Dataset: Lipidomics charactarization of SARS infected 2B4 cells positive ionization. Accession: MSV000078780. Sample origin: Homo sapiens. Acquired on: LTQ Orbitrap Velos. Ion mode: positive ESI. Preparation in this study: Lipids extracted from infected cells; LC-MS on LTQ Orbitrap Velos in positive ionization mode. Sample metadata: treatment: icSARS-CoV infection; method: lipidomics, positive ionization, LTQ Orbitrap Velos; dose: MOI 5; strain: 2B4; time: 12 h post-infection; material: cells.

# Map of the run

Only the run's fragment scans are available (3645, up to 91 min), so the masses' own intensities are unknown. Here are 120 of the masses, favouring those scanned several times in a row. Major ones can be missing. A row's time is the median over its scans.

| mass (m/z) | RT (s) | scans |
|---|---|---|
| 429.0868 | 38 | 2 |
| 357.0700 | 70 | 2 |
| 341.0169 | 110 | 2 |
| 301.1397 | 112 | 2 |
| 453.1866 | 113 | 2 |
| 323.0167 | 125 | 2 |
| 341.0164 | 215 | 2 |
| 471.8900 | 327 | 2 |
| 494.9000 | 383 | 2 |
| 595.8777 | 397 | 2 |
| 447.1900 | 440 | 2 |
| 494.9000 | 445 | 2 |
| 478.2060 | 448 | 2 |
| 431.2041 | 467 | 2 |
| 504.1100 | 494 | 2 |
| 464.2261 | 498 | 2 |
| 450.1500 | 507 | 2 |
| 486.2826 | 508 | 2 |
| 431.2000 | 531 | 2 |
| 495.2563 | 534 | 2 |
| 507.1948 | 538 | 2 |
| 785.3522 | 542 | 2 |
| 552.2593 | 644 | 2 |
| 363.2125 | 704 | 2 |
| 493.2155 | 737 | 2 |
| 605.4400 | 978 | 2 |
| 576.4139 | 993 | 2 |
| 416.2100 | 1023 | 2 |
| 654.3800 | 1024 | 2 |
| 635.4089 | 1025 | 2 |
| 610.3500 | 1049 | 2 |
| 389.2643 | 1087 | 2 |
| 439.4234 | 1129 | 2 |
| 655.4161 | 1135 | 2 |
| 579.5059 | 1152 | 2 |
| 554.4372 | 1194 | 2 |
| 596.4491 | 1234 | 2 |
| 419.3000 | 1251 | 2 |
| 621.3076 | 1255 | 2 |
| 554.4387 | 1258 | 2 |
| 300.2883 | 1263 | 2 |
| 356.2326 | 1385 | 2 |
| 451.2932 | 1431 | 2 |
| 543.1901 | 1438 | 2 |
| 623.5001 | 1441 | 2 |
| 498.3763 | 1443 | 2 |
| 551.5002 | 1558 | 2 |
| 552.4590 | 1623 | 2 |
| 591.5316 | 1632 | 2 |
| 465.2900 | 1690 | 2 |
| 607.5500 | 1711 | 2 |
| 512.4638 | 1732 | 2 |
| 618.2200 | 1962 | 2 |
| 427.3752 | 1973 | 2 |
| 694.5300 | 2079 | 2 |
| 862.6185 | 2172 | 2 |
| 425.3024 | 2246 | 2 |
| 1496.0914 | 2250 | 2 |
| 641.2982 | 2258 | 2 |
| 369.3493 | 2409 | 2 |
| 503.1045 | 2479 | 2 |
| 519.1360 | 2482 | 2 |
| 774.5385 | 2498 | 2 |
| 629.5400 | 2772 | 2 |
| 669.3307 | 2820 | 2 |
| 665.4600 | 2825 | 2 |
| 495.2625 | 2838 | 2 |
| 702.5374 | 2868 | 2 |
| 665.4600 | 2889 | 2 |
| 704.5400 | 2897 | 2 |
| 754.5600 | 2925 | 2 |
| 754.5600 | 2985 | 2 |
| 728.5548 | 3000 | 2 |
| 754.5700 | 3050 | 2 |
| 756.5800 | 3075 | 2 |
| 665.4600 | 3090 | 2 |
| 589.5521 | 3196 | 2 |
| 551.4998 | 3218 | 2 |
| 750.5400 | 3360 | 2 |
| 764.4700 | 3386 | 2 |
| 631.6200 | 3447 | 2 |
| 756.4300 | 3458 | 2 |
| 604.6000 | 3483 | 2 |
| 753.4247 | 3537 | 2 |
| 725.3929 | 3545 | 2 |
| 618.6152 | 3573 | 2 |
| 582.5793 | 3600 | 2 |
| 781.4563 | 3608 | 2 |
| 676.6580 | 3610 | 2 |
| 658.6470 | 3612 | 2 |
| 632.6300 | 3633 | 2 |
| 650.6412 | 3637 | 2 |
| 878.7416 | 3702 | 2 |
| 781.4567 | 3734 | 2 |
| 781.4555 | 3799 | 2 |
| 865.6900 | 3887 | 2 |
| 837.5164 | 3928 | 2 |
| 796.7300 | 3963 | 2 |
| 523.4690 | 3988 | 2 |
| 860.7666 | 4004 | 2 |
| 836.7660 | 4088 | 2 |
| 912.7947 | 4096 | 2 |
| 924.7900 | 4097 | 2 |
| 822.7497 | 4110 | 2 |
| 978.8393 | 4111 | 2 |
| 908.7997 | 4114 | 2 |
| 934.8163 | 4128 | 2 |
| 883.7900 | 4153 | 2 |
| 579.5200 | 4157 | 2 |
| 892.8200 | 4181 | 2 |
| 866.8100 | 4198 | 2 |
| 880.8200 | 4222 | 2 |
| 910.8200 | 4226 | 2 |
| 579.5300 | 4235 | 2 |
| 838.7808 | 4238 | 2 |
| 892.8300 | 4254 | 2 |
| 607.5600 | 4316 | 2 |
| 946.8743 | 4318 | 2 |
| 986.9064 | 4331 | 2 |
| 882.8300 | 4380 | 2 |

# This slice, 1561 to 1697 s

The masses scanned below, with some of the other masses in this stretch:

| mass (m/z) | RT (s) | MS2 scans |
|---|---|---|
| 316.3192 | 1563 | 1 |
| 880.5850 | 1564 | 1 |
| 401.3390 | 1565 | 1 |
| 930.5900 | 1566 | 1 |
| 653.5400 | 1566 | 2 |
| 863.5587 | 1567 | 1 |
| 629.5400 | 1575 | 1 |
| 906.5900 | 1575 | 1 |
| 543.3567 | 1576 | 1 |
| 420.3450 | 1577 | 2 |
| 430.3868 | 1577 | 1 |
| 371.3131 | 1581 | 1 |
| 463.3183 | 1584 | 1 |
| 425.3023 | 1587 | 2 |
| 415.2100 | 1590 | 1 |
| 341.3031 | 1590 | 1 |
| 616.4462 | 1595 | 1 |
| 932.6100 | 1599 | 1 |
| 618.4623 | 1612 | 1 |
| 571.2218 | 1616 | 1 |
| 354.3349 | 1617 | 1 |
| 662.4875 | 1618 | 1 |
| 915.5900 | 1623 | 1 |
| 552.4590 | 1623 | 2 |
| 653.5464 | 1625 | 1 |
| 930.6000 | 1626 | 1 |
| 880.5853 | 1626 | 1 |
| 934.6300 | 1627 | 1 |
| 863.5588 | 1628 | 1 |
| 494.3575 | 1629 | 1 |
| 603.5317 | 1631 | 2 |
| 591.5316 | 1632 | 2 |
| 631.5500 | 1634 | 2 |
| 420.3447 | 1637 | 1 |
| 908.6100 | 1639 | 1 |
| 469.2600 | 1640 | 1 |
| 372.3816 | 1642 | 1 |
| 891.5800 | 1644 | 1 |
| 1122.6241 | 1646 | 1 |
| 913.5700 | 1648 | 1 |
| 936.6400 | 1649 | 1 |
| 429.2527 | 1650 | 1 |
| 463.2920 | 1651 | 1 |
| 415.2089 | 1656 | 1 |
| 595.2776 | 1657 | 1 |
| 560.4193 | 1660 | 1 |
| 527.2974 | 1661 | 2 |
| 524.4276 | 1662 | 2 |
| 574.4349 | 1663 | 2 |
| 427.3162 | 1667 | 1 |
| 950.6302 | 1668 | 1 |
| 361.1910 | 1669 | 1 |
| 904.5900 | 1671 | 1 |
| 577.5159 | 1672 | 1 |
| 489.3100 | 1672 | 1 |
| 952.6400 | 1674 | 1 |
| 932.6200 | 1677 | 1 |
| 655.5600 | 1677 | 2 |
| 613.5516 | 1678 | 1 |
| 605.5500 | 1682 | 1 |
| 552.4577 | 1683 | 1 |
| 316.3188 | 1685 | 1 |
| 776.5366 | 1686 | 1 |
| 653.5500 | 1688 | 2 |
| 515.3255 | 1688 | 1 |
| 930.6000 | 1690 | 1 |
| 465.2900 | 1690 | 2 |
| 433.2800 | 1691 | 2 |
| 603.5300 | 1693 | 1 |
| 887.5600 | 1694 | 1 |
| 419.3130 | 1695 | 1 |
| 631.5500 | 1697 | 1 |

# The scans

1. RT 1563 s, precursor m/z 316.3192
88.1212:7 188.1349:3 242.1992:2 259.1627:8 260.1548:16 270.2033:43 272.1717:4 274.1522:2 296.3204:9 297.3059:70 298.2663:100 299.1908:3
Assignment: Ion formula probably C19H42NO2+.

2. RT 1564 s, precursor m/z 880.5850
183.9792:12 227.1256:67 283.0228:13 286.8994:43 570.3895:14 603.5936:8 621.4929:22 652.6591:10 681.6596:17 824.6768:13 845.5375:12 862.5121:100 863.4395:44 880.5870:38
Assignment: Ion formula probably C45H87NO13P+. A better scan would help confirm this.

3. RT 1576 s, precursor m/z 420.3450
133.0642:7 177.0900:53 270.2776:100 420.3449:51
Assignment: Ion formula probably C26H46NO3+. (p = 0.79). Class: Benzene and substituted derivatives.
Peak formulas, by exact mass:
  133.0642 C9H9O+
  177.0900 C11H13O2+
  270.2776 C17H36NO+
  420.3449 C26H46NO3+ (precursor)

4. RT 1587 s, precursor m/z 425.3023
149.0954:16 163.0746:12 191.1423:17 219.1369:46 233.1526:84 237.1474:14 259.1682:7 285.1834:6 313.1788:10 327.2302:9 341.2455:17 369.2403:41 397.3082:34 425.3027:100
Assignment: The ion is C28H41O3+. (p = 0.99).
Peak formulas, by exact mass:
  149.0954 C10H13O+
  163.0746 C10H11O2+
  191.1423 C13H19O+
  219.1369 C14H19O2+
  233.1526 C15H21O2+
  237.1474 C14H21O3+
  259.1682 C17H23O2+
  285.1834 C19H25O2+
  313.1788 C20H25O3+
  327.2302 C22H31O2+ loss of C6H10O
  341.2455 C23H33O2+ loss of C5H8O
  369.2403 C24H33O3+ loss of C4H8
  397.3082 C27H41O2+ loss of CO
  425.3027 C28H41O3+ (precursor)

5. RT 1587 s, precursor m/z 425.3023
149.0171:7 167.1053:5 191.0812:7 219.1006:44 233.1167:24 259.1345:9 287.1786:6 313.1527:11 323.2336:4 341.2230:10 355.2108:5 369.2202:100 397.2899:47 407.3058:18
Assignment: The ion is C28H41O3+. A better scan would help confirm this. Some main peaks are unassigned, so the spectrum may be mixed.

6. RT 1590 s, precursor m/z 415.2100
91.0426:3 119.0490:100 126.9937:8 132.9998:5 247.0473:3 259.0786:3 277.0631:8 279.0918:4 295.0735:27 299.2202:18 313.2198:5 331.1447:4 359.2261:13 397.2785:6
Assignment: Ion formula probably C24H31O6+. (p = 0.53).
Candidates for C24H30O6 [M+H]+, with the chance of each:
  Cc1cccc(C(=O)OOC(C)(C)CCC(C)(C)OOC(=O)c2cccc(C)c2)c1: 0.10
  not listed: 0.90
Peak formulas, by exact mass:
  119.0490 C8H7O+

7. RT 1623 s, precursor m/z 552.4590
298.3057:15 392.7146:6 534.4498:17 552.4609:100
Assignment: Ion formula probably C33H62NO5+.

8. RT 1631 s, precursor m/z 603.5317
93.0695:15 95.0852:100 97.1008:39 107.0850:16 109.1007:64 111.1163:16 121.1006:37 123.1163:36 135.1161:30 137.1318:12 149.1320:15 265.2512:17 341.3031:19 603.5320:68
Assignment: The ion is C39H71O4+. (p = 1.00).
Peak formulas, by exact mass:
  93.0695 C7H9+
  95.0852 C7H11+
  97.1008 C7H13+
  107.0850 C8H11+
  109.1007 C8H13+
  111.1163 C8H15+
  121.1006 C9H13+
  123.1163 C9H15+
  135.1161 C10H15+
  137.1318 C10H17+
  149.1320 C11H17+
  265.2512 C18H33O+
  341.3031 C21H41O3+
  603.5320 C39H71O4+ (precursor)

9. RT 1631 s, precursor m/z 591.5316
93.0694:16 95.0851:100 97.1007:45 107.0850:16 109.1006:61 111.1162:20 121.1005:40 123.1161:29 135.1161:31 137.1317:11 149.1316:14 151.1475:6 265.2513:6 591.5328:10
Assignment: The ion is C38H71O4+. (p = 1.00). Class: Glycerolipids.
Peak formulas, by exact mass:
  93.0694 C7H9+
  95.0851 C7H11+
  97.1007 C7H13+
  107.0850 C8H11+
  109.1006 C8H13+
  111.1162 C8H15+
  121.1005 C9H13+
  123.1161 C9H15+
  135.1161 C10H15+
  137.1317 C10H17+
  149.1316 C11H17+
  151.1475 C11H19+
  265.2513 C18H33O+
  591.5328 C38H71O4+ (precursor)

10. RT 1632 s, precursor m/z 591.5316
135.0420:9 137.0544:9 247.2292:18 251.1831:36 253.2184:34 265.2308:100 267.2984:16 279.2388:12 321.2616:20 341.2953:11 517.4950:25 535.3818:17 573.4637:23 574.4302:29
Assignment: The ion is C38H71O4+. A better scan would help confirm this.

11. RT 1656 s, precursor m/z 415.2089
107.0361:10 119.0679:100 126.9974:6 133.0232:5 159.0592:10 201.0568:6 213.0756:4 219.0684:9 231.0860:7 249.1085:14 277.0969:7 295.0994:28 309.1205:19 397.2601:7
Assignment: The ion is C24H31O6+. A better scan would help confirm this. Some main peaks are unassigned, so the spectrum may be mixed.

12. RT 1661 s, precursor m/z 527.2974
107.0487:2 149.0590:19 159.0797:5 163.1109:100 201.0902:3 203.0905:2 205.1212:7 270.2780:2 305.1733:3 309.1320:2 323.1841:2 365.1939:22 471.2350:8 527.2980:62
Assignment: Ion formula probably C31H43O7+. (p = 0.90).
Peak formulas, by exact mass:
  149.0590 C9H9O2+
  159.0797 C11H11O+
  163.1109 C11H15O+
  205.1212 C13H17O2+
  365.1939 C20H29O6+
  471.2350 C27H35O7+ loss of C4H8
  527.2980 C31H43O7+ (precursor)

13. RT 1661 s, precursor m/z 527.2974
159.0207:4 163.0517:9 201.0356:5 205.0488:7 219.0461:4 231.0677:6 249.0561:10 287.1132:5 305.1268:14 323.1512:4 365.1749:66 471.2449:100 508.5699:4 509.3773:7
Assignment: Ion formula probably C31H43O7+. A better scan would help confirm this. Some main peaks are unassigned, so the spectrum may be mixed.

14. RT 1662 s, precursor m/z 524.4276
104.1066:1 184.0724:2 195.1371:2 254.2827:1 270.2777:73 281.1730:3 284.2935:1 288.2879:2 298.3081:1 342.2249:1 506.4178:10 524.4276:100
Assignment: Ion formula probably C31H58NO5+. (p = 0.51).
Peak formulas, by exact mass:
  270.2777 C17H36NO+
  506.4178 C31H56NO4+ loss of H2O
  524.4276 C31H58NO5+ (precursor)

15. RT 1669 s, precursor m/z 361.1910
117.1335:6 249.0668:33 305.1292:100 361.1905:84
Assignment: Ion formula probably C21H30O3P+. (p = 0.63).
Candidates for C21H29O3P [M+H]+, with the chance of each:
  CC(C)(C)c1ccc(OP(C)(=O)Oc2ccc(C(C)(C)C)cc2)cc1: 0.19
  CC(C)(C)c1ccccc1OP(C)(=O)Oc1ccccc1C(C)(C)C (in silico): 0.03
  not listed: 0.78
Peak formulas, by exact mass:
  249.0668 C13H14O3P+
  305.1292 C17H22O3P+ loss of C4H8
  361.1905 C21H30O3P+ (precursor)

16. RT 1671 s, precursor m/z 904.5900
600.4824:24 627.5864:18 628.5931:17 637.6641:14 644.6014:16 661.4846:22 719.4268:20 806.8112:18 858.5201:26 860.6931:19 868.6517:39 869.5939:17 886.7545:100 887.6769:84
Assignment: Ion formula probably C47H87NO13P+. A better scan would help confirm this.

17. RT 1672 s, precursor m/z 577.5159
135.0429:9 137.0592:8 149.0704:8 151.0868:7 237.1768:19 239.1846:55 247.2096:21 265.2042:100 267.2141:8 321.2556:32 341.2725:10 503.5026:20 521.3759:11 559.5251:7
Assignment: Ion formula probably C37H69O4+. A better scan would help confirm this.

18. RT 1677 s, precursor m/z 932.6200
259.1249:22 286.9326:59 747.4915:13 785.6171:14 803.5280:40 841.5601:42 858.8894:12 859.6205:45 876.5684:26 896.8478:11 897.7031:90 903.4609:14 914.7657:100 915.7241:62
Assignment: Ion formula probably C49H91NO13P+. A better scan would help confirm this.

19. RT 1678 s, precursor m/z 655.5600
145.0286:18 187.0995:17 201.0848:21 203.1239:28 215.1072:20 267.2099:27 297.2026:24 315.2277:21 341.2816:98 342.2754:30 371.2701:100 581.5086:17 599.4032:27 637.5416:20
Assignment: The ion is C43H75O4+. A better scan would help confirm this.

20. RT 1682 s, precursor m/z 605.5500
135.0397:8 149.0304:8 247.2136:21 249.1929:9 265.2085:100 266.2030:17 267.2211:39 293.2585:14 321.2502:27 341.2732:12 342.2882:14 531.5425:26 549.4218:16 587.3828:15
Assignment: Ion formula probably C39H73O4+. A better scan would help confirm this.

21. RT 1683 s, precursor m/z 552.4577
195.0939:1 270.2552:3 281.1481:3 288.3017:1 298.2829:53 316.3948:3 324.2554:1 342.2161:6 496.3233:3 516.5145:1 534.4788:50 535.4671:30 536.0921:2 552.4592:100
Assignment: Ion formula probably C33H62NO5+. A better scan would help confirm this. Some main peaks are unassigned, so the spectrum may be mixed.

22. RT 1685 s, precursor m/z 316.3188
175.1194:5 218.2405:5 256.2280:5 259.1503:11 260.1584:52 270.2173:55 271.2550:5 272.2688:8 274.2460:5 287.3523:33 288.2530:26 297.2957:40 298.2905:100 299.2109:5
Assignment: Ion formula probably C19H42NO2+. A better scan would help confirm this.

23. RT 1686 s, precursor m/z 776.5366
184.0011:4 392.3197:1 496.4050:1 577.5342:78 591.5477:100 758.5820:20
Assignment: Ion formula probably C41H79NO10P+. A better scan would help confirm this. (p = 0.61)

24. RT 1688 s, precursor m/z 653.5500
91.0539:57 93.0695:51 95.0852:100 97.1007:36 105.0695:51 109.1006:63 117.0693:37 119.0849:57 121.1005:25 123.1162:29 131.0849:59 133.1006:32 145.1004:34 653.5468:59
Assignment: The ion is C43H73O4+. (p = 0.98). Class: Glycerolipids.
Peak formulas, by exact mass:
  91.0539 C7H7+
  93.0695 C7H9+
  95.0852 C7H11+
  97.1007 C7H13+
  105.0695 C8H9+
  109.1006 C8H13+
  117.0693 C9H9+
  119.0849 C9H11+
  121.1005 C9H13+
  123.1162 C9H15+
  131.0849 C10H11+
  133.1006 C10H13+
  145.1004 C11H13+
  653.5468 C43H73O4+ (precursor)

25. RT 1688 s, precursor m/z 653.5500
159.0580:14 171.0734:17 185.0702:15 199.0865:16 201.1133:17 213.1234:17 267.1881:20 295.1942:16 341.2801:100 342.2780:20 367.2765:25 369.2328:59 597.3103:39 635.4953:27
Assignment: The ion is C43H73O4+. A better scan would help confirm this. Some main peaks are unassigned, so the spectrum may be mixed.

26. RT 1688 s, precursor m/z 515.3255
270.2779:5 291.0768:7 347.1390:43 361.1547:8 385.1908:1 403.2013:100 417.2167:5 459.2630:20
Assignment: Ion C31H48O4P+, likely [M+H]+ of C31H47O4P; structure open. (p = 0.84).
Peak formulas, by exact mass:
  291.0768 C15H16O4P+
  347.1390 C19H24O4P+
  361.1547 C20H26O4P+
  403.2013 C23H32O4P+
  417.2167 C24H34O4P+ loss of C7H14
  459.2630 C27H40O4P+ loss of C4H8

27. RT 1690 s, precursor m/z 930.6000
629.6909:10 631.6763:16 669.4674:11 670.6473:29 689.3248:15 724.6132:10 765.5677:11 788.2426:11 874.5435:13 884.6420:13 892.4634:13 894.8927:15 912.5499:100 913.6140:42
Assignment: Ion formula probably C49H89NO13P+. This ion alone may not settle the call. Some main peaks are unassigned, so the spectrum may be mixed.

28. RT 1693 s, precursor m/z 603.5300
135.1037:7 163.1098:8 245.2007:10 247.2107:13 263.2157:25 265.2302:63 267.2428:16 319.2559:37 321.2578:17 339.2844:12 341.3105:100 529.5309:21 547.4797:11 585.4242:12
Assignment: Ion formula probably C39H71O4+. A better scan would help confirm this. Some main peaks are unassigned, so the spectrum may be mixed.

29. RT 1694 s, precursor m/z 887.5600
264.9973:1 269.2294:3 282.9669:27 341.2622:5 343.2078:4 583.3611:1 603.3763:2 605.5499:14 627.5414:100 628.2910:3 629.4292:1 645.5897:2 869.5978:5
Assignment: Ion formula probably C47H84O13P+. A better scan would help confirm this.

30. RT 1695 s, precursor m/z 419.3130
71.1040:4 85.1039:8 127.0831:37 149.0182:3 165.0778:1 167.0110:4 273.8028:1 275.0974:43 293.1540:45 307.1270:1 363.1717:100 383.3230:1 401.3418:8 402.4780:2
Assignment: The ion is C26H43O4+. A better scan would help confirm this. Some main peaks are unassigned, so the spectrum may be mixed.

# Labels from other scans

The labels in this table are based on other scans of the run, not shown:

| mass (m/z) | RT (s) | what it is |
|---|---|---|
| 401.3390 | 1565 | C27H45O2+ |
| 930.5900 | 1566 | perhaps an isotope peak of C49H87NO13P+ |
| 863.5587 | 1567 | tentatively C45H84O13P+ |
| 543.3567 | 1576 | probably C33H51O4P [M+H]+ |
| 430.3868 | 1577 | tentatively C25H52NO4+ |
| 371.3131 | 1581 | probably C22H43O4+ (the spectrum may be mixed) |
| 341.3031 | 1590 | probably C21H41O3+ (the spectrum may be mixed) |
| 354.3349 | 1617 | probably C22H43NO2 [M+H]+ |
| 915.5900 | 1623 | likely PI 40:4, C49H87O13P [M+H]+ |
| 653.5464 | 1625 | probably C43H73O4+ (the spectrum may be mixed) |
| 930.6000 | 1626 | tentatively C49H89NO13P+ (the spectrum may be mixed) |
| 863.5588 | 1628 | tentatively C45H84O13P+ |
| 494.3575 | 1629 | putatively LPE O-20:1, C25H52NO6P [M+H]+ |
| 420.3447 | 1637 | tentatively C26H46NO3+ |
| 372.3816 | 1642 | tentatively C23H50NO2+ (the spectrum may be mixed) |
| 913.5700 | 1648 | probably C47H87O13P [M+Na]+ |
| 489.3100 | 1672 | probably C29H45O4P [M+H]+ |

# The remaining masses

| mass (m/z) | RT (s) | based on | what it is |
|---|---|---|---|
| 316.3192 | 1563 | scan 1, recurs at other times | tentatively C19H42NO2+ (perhaps background, or a peak's tail) |
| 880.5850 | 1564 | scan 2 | tentatively C45H87NO13P+ |
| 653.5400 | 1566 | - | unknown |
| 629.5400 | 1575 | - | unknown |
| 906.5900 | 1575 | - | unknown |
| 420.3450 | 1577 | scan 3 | tentatively C26H46NO3+ |
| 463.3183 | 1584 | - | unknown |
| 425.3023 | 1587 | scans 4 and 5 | C28H41O3+ |
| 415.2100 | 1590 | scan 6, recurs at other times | tentatively C24H31O6+ (perhaps background, or a peak's tail) |
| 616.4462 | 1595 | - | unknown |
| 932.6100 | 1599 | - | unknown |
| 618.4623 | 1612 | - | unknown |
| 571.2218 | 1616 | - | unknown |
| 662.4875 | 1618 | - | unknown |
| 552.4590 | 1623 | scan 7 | tentatively C33H62NO5+ |
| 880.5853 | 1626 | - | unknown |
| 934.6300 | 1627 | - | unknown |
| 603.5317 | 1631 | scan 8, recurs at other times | C39H71O4+ (perhaps background, or a peak's tail) |
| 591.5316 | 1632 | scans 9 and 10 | C38H71O4+ |
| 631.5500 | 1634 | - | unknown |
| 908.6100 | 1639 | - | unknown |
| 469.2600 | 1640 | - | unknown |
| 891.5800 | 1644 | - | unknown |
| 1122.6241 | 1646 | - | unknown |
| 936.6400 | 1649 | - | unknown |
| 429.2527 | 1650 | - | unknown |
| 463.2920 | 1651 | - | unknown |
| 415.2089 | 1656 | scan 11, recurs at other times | probably C24H31O6+ (the spectrum may be mixed) (perhaps background, or a peak's tail) |
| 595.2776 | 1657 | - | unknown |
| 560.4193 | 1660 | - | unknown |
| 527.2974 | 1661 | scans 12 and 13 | tentatively C31H43O7+ |
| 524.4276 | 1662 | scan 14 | tentatively C31H58NO5+ |
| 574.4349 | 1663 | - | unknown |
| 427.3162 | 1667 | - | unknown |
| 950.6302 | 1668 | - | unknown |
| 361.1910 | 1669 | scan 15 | tentatively C21H30O3P+ |
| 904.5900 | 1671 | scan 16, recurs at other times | tentatively C47H87NO13P+ (perhaps background, or a peak's tail) |
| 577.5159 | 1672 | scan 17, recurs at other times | tentatively C37H69O4+ (perhaps background, or a peak's tail) |
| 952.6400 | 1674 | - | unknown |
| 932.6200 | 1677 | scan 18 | tentatively C49H91NO13P+ |
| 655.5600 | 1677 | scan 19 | probably C43H75O4+ |
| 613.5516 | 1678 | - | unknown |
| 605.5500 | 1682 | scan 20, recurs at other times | tentatively C39H73O4+ (perhaps background, or a peak's tail) |
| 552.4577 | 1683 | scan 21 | tentatively C33H62NO5+ (the spectrum may be mixed) |
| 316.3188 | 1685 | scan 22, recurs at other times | tentatively C19H42NO2+ (perhaps background, or a peak's tail) |
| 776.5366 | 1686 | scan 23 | tentatively C41H79NO10P+ |
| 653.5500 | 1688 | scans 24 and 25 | C43H73O4+ |
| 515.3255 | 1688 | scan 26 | probably C31H47O4P [M+H]+ |
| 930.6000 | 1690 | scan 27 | tentatively C49H89NO13P+ (the spectrum may be mixed) |
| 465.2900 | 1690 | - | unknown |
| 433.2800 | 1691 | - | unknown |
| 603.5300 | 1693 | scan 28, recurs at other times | tentatively C39H71O4+ (the spectrum may be mixed) (perhaps background, or a peak's tail) |
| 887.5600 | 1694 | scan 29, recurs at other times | tentatively C47H84O13P+ (perhaps background, or a peak's tail) |
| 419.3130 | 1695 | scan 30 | probably C26H43O4+ (the spectrum may be mixed) |
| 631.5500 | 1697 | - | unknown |